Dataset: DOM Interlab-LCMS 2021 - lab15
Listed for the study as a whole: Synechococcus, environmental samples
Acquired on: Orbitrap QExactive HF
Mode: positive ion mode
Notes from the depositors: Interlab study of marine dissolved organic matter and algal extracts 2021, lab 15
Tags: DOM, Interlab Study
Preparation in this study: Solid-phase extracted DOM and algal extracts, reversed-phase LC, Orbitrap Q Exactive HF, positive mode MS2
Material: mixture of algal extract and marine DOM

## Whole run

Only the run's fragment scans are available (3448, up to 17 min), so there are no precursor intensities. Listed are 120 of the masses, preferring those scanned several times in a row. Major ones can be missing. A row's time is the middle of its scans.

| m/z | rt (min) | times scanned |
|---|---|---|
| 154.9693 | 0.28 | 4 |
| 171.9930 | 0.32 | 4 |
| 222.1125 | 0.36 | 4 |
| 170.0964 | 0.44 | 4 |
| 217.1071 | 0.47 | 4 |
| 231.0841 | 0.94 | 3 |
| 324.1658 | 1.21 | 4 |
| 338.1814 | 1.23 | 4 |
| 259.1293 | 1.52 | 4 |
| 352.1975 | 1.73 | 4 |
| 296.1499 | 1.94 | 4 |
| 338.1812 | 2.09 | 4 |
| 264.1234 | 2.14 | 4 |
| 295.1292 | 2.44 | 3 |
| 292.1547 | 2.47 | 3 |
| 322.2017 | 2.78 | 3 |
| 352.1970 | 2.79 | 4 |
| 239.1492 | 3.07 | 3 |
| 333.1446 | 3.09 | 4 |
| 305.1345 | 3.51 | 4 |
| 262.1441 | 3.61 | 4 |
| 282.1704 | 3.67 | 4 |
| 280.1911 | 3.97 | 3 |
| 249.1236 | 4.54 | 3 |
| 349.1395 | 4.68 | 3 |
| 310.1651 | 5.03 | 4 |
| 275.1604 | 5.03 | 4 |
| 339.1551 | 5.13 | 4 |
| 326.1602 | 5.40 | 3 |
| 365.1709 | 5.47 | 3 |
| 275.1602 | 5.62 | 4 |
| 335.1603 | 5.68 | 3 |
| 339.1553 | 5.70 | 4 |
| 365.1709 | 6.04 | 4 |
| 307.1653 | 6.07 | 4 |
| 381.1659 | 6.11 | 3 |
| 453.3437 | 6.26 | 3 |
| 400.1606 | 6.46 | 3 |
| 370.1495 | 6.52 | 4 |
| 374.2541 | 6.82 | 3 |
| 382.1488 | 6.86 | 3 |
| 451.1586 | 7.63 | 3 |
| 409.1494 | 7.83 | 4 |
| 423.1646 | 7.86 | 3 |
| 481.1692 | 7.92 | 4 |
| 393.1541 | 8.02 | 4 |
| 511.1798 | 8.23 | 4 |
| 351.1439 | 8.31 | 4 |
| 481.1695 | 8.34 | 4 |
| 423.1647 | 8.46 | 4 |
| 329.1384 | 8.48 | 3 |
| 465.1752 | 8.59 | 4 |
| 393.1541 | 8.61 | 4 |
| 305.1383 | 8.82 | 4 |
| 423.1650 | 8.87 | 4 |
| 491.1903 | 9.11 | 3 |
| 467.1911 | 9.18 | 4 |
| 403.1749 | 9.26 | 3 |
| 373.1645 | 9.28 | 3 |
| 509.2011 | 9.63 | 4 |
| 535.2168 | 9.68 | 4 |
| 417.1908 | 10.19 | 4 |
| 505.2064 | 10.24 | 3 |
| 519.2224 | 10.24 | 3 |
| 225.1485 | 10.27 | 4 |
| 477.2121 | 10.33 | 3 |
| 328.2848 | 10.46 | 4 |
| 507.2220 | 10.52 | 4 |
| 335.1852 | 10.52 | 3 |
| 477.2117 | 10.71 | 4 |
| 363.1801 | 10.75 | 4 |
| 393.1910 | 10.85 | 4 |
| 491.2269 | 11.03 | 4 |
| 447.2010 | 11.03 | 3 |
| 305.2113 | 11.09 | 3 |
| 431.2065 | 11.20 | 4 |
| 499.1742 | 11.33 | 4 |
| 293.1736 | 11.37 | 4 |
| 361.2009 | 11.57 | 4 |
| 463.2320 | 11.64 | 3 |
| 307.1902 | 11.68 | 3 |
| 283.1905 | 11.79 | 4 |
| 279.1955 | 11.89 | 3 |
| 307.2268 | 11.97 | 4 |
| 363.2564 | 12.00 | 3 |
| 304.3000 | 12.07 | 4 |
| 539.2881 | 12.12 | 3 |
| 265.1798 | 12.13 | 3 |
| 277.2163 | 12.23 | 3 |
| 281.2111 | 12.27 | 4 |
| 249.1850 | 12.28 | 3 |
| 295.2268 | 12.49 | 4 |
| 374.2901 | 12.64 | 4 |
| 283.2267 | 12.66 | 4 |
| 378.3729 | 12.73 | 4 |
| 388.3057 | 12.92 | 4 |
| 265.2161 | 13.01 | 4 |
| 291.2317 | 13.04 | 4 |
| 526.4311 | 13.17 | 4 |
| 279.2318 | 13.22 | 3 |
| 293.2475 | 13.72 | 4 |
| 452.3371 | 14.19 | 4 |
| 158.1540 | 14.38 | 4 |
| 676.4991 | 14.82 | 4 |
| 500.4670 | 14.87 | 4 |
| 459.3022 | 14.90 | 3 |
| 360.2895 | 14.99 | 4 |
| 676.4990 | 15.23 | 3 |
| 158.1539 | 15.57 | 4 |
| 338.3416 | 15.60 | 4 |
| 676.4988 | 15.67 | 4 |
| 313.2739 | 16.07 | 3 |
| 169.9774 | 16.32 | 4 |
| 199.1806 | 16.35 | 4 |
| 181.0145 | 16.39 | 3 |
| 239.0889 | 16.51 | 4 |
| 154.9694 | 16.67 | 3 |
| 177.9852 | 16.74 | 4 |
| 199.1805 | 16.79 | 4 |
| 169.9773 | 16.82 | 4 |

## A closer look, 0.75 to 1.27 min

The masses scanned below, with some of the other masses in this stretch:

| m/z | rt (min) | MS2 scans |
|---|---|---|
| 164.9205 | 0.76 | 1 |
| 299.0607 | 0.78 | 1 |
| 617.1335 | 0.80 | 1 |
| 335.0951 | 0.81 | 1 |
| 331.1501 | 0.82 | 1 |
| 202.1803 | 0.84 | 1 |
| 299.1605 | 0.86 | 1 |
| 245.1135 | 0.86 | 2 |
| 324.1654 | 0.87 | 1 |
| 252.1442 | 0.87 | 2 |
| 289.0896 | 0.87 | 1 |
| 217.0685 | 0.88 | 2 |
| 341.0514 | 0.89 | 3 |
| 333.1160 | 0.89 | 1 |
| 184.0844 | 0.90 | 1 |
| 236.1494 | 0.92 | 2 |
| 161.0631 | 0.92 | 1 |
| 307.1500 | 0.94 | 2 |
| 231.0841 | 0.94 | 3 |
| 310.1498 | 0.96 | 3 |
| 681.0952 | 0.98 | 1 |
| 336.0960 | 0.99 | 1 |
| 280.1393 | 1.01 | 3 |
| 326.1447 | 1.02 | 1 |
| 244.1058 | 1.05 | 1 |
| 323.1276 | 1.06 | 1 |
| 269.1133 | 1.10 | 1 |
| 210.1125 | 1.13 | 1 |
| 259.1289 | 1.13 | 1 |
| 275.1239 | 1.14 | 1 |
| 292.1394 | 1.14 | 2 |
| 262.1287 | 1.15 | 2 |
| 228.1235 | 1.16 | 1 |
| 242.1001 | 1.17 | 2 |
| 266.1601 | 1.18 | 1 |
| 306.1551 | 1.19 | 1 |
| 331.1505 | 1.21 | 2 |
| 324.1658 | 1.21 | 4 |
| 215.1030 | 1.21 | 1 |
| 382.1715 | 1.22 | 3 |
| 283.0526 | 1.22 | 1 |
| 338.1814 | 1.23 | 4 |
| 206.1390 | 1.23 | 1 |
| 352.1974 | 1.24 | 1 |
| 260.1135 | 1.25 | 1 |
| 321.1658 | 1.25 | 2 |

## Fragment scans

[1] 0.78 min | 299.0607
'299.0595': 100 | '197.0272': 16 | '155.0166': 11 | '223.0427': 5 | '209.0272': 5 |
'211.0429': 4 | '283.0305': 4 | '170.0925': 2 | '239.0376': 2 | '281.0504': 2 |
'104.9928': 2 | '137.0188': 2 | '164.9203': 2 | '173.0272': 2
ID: Mass differences fit H2O to 281.0504. Formula candidates: C13H16ClN2O2S+ 0.14; C11H12FN4O3S+ 0.14.

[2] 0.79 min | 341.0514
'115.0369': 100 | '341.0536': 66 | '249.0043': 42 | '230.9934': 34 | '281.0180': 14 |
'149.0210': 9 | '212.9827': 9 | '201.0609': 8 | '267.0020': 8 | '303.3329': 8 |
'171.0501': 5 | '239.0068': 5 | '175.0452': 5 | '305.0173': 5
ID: [M+Na]+ of C9H18O10S; a weak lead is O=S(=O)(O)CC1OC(OCC(O)CO)C(O)C(O)C1O or something close to it. Confidence 0.68. Likely class: Glycerolipids.
Annotated peaks:
341.0536 = C9H18NaO10S+ precursor
249.0043 = C6H10NaO7S+ (C3H8O3 lost)
201.0609 = C5H13O8+
171.0501 = C4H11O7+
115.0369 = C3H8NaO3+

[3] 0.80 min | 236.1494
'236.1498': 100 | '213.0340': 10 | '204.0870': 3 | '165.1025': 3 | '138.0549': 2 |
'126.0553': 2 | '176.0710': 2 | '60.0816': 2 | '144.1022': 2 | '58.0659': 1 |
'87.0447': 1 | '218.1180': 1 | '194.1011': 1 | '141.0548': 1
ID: Small ions: 165.1025 C9H13N2O+, 144.1022 C7H14NO2+, 87.0447 C4H7O2+, 60.0816 C3H10N+.

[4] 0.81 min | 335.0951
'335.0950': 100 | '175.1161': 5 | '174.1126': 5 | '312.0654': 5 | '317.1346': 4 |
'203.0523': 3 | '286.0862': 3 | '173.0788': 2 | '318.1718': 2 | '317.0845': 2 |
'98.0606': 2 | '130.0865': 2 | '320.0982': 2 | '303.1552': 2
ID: Mass differences fit H2O to 317.0845, C5H8O4 to 203.0523. Small ions: 130.0865 C6H12NO2+, 98.0606 C5H8NO+.

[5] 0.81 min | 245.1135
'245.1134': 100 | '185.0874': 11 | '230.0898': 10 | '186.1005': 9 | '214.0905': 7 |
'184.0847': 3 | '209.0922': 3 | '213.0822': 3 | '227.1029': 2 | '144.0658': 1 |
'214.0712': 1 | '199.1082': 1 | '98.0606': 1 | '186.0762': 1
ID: Composition C10H17N2O5+; not identified further. Confidence 1.00. Likely class: Carboxylic acids and derivatives.
Annotated peaks:
245.1134 = C10H17N2O5+ precursor
230.0898 = C9H14N2O5+•
227.1029 = C10H15N2O4+ (H2O lost)
214.0712 = C9H12NO5+ (CH5N lost)
209.0922 = C10H13N2O3+ (2 H2O lost)
199.1082 = C9H15N2O3+ (CH2O2 lost)
186.0762 = C8H12NO4+ (C2H5NO lost)
184.0847 = C8H12N2O3+•
144.0658 = C6H10NO3+
98.0606 = C5H8NO+

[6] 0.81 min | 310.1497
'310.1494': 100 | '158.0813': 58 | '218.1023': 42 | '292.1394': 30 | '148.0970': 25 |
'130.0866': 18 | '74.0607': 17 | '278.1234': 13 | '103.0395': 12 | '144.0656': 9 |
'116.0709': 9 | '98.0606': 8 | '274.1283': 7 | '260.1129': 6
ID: Composition C12H24NO8+; not identified further. Confidence 0.97.
Annotated peaks:
310.1494 = C12H24NO8+ precursor
292.1394 = C12H22NO7+ (H2O lost)
278.1234 = C11H20NO7+ (CH4O lost)
274.1283 = C12H20NO6+ (2 H2O lost)
260.1129 = C11H18NO6+
218.1023 = C9H16NO5+ (C3H8O3 lost)
158.0813 = C7H12NO3+
148.0970 = C6H14NO3+
144.0656 = C6H10NO3+
130.0866 = C6H12NO2+
116.0709 = C5H10NO2+
103.0395 = C4H7O3+
98.0606 = C5H8NO+
74.0607 = C3H8NO+

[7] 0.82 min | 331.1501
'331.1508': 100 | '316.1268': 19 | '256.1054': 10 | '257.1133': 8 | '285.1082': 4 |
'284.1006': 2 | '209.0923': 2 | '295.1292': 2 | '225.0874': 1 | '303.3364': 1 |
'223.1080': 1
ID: Likely formula C14H22N2O7 ([M+H]+, ion C14H23N2O7+). Confidence 0.99. Likely class: Carboxylic acids and derivatives.
Annotated peaks:
331.1508 = C14H23N2O7+ precursor
316.1268 = C13H20N2O7+•
295.1292 = C14H19N2O5+ (2 H2O lost)
285.1082 = C12H17N2O6+ (C2H6O lost)
284.1006 = C12H16N2O6+•
257.1133 = C11H17N2O5+ (C3H6O2 lost)
256.1054 = C11H16N2O5+•
225.0874 = C10H13N2O4+
223.1080 = C11H15N2O3+
209.0923 = C10H13N2O3+

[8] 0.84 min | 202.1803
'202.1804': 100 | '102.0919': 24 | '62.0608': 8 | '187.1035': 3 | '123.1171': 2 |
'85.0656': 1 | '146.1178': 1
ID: [M+H]+ of C11H23NO2, probably 4-Hydroxy-1-(2-hydroxyethyl)-2,2,6,6-tetramethylpiperidine, CC1(C)CC(O)CC(C)(C)N1CCO. Confidence 0.78. Likely class: Piperidines.
Candidates for C11H23NO2 [M+H]+, with the chance of each:
4-Hydroxy-1-(2-hydroxyethyl)-2,2,6,6-tetramethylpiperidine, CC1(C)CC(O)CC(C)(C)N1CCO, p=78%
1-(2-hydroxyethyl)-2,2,5,6-tetramethylpiperidin-4-ol, CC1C(O)CC(C)(C)N(CCO)C1C, p=4%
1-(2-hydroxyethyl)-2,2,5,5-tetramethylpiperidin-4-ol, CC1(C)CN(CCO)C(C)(C)CC1O, p=4%
something else, p=14%
Annotated peaks:
202.1804 = C11H24NO2+ precursor
146.1178 = C7H16NO2+ (C4H8 lost)
123.1171 = C9H15+
102.0919 = C5H12NO+
85.0656 = C5H9O+
62.0608 = C2H8NO+

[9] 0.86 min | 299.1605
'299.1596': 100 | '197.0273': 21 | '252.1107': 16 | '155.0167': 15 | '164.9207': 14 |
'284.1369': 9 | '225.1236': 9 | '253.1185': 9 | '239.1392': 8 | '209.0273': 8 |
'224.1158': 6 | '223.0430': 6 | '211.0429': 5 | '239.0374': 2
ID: Mass differences fit C2H6O to 253.1185, C2H4O2 to 239.1392.

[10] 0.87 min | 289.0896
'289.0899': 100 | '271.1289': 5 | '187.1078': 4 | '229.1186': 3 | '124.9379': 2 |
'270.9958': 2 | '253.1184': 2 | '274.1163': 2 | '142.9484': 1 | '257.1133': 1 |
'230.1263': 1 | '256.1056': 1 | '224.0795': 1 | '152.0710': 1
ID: Small ions: 152.0710 C8H10NO2+.

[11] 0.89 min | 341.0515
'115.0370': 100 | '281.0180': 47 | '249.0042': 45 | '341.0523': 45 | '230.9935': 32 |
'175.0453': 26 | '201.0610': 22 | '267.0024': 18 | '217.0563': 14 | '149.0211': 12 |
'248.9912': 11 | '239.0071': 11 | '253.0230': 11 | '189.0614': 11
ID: Ion formula probably C9H18NaO10S+. Confidence 0.53.
Annotated peaks:
341.0523 = C9H18NaO10S+ precursor
249.0042 = C6H10NaO7S+ (C3H8O3 lost)
248.9912 = C4H9O10S+ (C5H9Na lost)
217.0563 = C5H13O9+
201.0610 = C5H13O8+
115.0370 = C3H8NaO3+

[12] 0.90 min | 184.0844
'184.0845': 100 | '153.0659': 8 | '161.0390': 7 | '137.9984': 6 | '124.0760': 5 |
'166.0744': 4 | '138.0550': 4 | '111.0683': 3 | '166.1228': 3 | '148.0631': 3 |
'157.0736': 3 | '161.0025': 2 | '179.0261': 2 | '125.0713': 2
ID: Mass differences fit H2O to 166.0744, HCN to 157.0736, 2 H2O to 148.0631. Small ions: 153.0659 C7H9N2O2+, 138.0550 C7H8NO2+, 125.0713 C6H9N2O+, 124.0760 C7H10NO+.

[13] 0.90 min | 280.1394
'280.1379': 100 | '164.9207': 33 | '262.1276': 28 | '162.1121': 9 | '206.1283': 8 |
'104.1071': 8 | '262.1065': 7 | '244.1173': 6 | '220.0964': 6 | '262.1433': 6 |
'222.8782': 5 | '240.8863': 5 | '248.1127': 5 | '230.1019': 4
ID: Composition C11H22NO7+; not identified further. This scan alone may not settle the call.

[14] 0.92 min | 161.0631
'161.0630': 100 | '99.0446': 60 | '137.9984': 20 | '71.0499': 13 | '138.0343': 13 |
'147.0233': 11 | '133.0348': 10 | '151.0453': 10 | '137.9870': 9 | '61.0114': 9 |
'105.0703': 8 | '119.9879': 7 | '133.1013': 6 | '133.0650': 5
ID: Ion formula probably C7H13O2S+. This spectrum alone may not be enough to confirm it.

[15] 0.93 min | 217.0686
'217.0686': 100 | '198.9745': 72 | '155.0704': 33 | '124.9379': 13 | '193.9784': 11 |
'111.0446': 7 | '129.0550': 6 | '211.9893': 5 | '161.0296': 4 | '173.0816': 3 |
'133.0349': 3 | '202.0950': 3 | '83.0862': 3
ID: Unknown.

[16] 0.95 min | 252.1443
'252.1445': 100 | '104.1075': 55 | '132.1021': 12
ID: Likely formula C10H22NO6 ([M]+, ion C10H22NO6+). Confidence 0.80.
Candidates for C10H22NO6 [M]+, with the chance of each:
C[N+](C)(C)CCOC(=O)C(O)C(O)C(O)CO (in silico), p=20%
something else, p=80%
Annotated peaks:
252.1445 = C10H22NO6+ precursor
132.1021 = C6H14NO2+
104.1075 = C5H14NO+

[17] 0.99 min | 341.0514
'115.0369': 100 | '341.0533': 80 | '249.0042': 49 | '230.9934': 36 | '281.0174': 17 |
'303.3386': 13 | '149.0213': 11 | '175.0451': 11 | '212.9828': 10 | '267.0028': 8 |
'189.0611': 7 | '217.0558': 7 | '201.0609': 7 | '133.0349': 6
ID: [M+Na]+ of C9H18O10S; a weak lead is O=S(=O)(O)CC1OC(OCC(O)CO)C(O)C(O)C1O or something close to it. Confidence 0.69. Likely class: Glycerolipids.
Annotated peaks:
341.0533 = C9H18NaO10S+ precursor
249.0042 = C6H10NaO7S+ (C3H8O3 lost)
217.0558 = C5H13O9+
201.0609 = C5H13O8+
115.0369 = C3H8NaO3+

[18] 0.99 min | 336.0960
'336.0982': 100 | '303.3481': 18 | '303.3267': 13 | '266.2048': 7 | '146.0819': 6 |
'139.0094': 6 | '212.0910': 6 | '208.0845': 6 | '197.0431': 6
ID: Composition C9H22NO10S+; not identified further. Another ion of the same compound would help confirm this.

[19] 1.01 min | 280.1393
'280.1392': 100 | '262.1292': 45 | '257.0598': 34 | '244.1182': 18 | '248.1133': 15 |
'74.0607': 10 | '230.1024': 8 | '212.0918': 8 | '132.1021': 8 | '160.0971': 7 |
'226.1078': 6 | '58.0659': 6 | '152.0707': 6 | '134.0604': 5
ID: Likely formula C11H21NO7 ([M+H]+, ion C11H22NO7+). Confidence 0.82.
Annotated peaks:
280.1392 = C11H22NO7+ precursor
262.1292 = C11H20NO6+ (H2O lost)
248.1133 = C10H18NO6+ (CH4O lost)
244.1182 = C11H18NO5+ (2 H2O lost)
230.1024 = C10H16NO5+
226.1078 = C11H16NO4+ (3 H2O lost)
212.0918 = C10H14NO4+
160.0971 = C7H14NO3+
152.0707 = C8H10NO2+
134.0604 = C8H8NO+
132.1021 = C6H14NO2+
74.0607 = C3H8NO+
58.0659 = C3H8N+

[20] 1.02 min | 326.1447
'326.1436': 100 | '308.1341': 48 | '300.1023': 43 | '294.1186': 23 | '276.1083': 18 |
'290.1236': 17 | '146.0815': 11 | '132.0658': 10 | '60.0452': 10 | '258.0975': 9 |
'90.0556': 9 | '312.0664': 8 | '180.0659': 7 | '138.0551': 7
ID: Ion formula probably C12H24NO9+. Confidence 0.78.
Annotated peaks:
326.1436 = C12H24NO9+ precursor
308.1341 = C12H22NO8+ (H2O lost)
294.1186 = C11H20NO8+ (CH4O lost)
290.1236 = C12H20NO7+ (2 H2O lost)
276.1083 = C11H18NO7+
258.0975 = C11H16NO6+
180.0659 = C9H10NO3+
146.0815 = C6H12NO3+
138.0551 = C7H8NO2+
132.0658 = C5H10NO3+
90.0556 = C3H8NO2+
60.0452 = C2H6NO+

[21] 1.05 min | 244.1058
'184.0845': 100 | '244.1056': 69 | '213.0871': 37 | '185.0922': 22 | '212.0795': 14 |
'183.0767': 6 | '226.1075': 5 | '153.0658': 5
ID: Mass differences fit CH4O to 212.0795, C2H4O2 to 184.0845.

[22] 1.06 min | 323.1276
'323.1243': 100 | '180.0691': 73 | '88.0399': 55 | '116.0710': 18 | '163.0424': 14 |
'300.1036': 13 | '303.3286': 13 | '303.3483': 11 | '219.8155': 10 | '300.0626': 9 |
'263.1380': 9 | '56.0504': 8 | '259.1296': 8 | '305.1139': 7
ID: Formula candidates: C12H23N2O6S+ 0.56. Top candidate: [M+H]+ of C12H22N2O6S. If C12H23N2O6S+: assigned product ions: 259.1296 C11H19N2O5+, 180.0691 C6H14NO3S+, 163.0424 C6H11O3S+, 116.0710 C5H10NO2+, 88.0399 C3H6NO2+, 56.0504 C3H6N+.

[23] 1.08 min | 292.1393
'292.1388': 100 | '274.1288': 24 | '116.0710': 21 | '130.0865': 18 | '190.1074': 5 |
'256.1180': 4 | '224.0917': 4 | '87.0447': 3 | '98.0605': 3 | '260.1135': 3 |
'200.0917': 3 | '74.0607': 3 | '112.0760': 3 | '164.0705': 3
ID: Composition C12H22NO7+; not identified further. Confidence 0.99.
Annotated peaks:
292.1388 = C12H22NO7+ precursor
274.1288 = C12H20NO6+ (H2O lost)
260.1135 = C11H18NO6+ (CH4O lost)
256.1180 = C12H18NO5+ (2 H2O lost)
224.0917 = C11H14NO4+
200.0917 = C9H14NO4+ (C3H8O3 lost)
190.1074 = C8H16NO4+
164.0705 = C9H10NO2+
130.0865 = C6H12NO2+
116.0710 = C5H10NO2+
112.0760 = C6H10NO+
98.0605 = C5H8NO+
87.0447 = C4H7O2+
74.0607 = C3H8NO+

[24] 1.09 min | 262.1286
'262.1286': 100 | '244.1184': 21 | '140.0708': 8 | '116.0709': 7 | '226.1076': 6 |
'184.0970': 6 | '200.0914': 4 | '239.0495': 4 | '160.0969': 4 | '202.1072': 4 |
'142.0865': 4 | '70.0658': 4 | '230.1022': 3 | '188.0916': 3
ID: Composition C11H20NO6+; not identified further. Confidence 0.98.
Annotated peaks:
262.1286 = C11H20NO6+ precursor
244.1184 = C11H18NO5+ (H2O lost)
230.1022 = C10H16NO5+ (CH4O lost)
226.1076 = C11H16NO4+ (2 H2O lost)
202.1072 = C9H16NO4+ (C2H4O2 lost)
200.0914 = C9H14NO4+ (C2H6O2 lost)
188.0916 = C8H14NO4+ (C3H6O2 lost)
184.0970 = C9H14NO3+ (C2H6O3 lost)
160.0969 = C7H14NO3+
142.0865 = C7H12NO2+
140.0708 = C7H10NO2+
116.0709 = C5H10NO2+
70.0658 = C4H8N+

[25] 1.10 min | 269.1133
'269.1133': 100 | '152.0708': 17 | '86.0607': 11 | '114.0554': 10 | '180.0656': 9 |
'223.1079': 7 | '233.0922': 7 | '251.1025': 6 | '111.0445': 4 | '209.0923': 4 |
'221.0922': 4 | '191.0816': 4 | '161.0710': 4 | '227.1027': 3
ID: Composition C12H17N2O5+; not identified further. Confidence 0.97.
Annotated peaks:
269.1133 = C12H17N2O5+ precursor
251.1025 = C12H15N2O4+ (H2O lost)
233.0922 = C12H13N2O3+ (2 H2O lost)
227.1027 = C10H15N2O4+ (C2H2O lost)
223.1079 = C11H15N2O3+ (CH2O2 lost)
221.0922 = C11H13N2O3+ (CH4O2 lost)
209.0923 = C10H13N2O3+ (C2H4O2 lost)
191.0816 = C10H11N2O2+ (C2H6O3 lost)
180.0656 = C9H10NO3+ (C3H7NO2 lost)
161.0710 = C9H9N2O+
152.0708 = C8H10NO2+
114.0554 = C5H8NO2+
111.0445 = C6H7O2+
86.0607 = C4H8NO+

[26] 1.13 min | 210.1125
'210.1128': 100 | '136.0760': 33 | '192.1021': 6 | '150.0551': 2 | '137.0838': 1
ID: Composition C11H16NO3+; not identified further. Confidence 1.00.
Annotated peaks:
210.1128 = C11H16NO3+ precursor
192.1021 = C11H14NO2+ (H2O lost)
150.0551 = C8H8NO2+ (C3H8O lost)
136.0760 = C8H10NO+ (C3H6O2 lost)

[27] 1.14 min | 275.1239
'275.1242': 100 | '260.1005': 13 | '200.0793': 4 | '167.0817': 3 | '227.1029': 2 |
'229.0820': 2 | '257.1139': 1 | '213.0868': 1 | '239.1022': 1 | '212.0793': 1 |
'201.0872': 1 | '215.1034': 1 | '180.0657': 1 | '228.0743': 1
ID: Likely formula C11H18N2O6 ([M+H]+, ion C11H19N2O6+). Confidence 0.98.
Annotated peaks:
275.1242 = C11H19N2O6+ precursor
260.1005 = C10H16N2O6+•
257.1139 = C11H17N2O5+ (H2O lost)
239.1022 = C11H15N2O4+ (2 H2O lost)
229.0820 = C9H13N2O5+ (C2H6O lost)
227.1029 = C10H15N2O4+ (CH4O2 lost)
215.1034 = C9H15N2O4+ (C2H4O2 lost)
213.0868 = C9H13N2O4+ (C2H6O2 lost)
201.0872 = C8H13N2O4+ (C3H6O2 lost)
200.0793 = C8H12N2O4+•
180.0657 = C9H10NO3+
167.0817 = C8H11N2O2+

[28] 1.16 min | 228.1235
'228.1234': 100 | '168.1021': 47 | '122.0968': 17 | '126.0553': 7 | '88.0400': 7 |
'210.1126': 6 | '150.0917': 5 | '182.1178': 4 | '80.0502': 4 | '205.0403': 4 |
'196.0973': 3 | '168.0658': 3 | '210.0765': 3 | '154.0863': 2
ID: Composition C11H18NO4+; not identified further. Confidence 1.00. Likely class: Carboxylic acids and derivatives.
Annotated peaks:
228.1234 = C11H18NO4+ precursor
210.1126 = C11H16NO3+ (H2O lost)
196.0973 = C10H14NO3+ (CH4O lost)
182.1178 = C10H16NO2+ (CH2O2 lost)
168.1021 = C9H14NO2+ (C2H4O2 lost)
168.0658 = C8H10NO3+ (C3H8O lost)
154.0863 = C8H12NO2+ (C3H6O2 lost)
150.0917 = C9H12NO+ (C2H6O3 lost)
126.0553 = C6H8NO2+
122.0968 = C8H12N+
88.0400 = C3H6NO2+
80.0502 = C5H6N+

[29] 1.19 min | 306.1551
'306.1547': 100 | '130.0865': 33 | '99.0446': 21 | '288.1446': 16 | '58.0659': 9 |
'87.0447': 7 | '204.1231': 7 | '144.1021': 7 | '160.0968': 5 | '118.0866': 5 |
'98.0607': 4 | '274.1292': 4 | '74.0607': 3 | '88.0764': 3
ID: Composition C13H24NO7+; not identified further. Confidence 0.99.
Annotated peaks:
306.1547 = C13H24NO7+ precursor
288.1446 = C13H22NO6+ (H2O lost)
274.1292 = C12H20NO6+ (CH4O lost)
204.1231 = C9H18NO4+
160.0968 = C7H14NO3+
144.1021 = C7H14NO2+
130.0865 = C6H12NO2+
118.0866 = C5H12NO2+
99.0446 = C5H7O2+
98.0607 = C5H8NO+
88.0764 = C4H10NO+
87.0447 = C4H7O2+
74.0607 = C3H8NO+
58.0659 = C3H8N+

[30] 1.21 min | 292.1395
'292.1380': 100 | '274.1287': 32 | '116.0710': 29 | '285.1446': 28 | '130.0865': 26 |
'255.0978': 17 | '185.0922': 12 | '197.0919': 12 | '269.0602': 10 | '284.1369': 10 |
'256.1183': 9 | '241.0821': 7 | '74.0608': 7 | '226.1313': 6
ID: Composition C12H22NO7+; not identified further. This scan alone may not settle the call. Confidence 0.97.
Annotated peaks:
292.1380 = C12H22NO7+ precursor
274.1287 = C12H20NO6+ (H2O lost)
256.1183 = C12H18NO5+ (2 H2O lost)
130.0865 = C6H12NO2+
116.0710 = C5H10NO2+
74.0608 = C3H8NO+

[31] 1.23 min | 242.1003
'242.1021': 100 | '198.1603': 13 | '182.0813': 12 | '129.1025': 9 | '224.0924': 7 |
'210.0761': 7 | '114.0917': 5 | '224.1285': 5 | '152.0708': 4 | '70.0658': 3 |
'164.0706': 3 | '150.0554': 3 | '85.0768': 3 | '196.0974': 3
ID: Small ions: 114.0917 C6H12NO+, 85.0768 C4H9N2+, 70.0658 C4H8N+.

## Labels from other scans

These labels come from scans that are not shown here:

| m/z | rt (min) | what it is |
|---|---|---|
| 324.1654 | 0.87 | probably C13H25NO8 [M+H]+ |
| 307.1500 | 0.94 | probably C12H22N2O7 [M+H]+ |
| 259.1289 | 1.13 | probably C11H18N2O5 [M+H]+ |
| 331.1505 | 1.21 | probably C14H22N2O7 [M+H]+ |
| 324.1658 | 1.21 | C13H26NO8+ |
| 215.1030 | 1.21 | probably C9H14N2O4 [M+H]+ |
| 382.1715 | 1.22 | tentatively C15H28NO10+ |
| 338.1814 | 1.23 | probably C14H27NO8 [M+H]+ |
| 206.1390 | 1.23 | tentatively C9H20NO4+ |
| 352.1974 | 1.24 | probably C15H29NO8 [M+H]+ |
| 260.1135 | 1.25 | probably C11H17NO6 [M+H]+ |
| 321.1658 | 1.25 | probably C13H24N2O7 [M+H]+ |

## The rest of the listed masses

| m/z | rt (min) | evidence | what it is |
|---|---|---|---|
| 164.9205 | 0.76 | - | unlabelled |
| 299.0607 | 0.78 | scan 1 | unlabelled |
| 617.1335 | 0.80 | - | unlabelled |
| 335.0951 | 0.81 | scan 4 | unlabelled |
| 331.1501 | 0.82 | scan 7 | probably C14H22N2O7 [M+H]+ |
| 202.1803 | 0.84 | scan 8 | likely 4-Hydroxy-1-(2-hydroxyethyl)-2,2,6,6-tetramethylpiperidine, C11H23NO2 [M+H]+, usually a lab contaminant |
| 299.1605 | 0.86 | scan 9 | unlabelled |
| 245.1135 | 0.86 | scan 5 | C10H17N2O5+ |
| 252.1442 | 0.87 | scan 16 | probably C10H22NO6 [M]+ |
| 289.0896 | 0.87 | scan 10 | unlabelled |
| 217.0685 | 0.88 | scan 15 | unlabelled |
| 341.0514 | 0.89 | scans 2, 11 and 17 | tentatively O=S(=O)(O)CC1OC(OCC(O)CO)C(O)C(O)C1O or an isomer, C9H18O10S [M+Na]+ |
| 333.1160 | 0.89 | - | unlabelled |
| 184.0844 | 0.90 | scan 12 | unlabelled |
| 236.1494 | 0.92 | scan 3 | unlabelled |
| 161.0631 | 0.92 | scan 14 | tentatively C7H13O2S+ |
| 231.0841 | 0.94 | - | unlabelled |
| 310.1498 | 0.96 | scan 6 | C12H24NO8+ |
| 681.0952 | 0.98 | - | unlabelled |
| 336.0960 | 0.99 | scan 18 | probably C9H22NO10S+ |
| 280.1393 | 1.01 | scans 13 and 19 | probably C11H21NO7 [M+H]+ |
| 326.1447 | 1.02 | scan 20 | tentatively C12H24NO9+ |
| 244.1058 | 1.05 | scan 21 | unlabelled |
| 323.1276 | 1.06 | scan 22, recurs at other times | unlabelled (perhaps background, or a peak's tail) |
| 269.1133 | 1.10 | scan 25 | C12H17N2O5+ |
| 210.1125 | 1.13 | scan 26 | C11H16NO3+ |
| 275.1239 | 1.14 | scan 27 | probably C11H18N2O6 [M+H]+ |
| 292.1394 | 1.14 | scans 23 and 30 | C12H22NO7+ |
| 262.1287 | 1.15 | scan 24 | C11H20NO6+ |
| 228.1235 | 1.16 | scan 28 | C11H18NO4+ |
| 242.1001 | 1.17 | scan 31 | unlabelled |
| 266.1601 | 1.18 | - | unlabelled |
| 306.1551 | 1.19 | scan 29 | C13H24NO7+ |
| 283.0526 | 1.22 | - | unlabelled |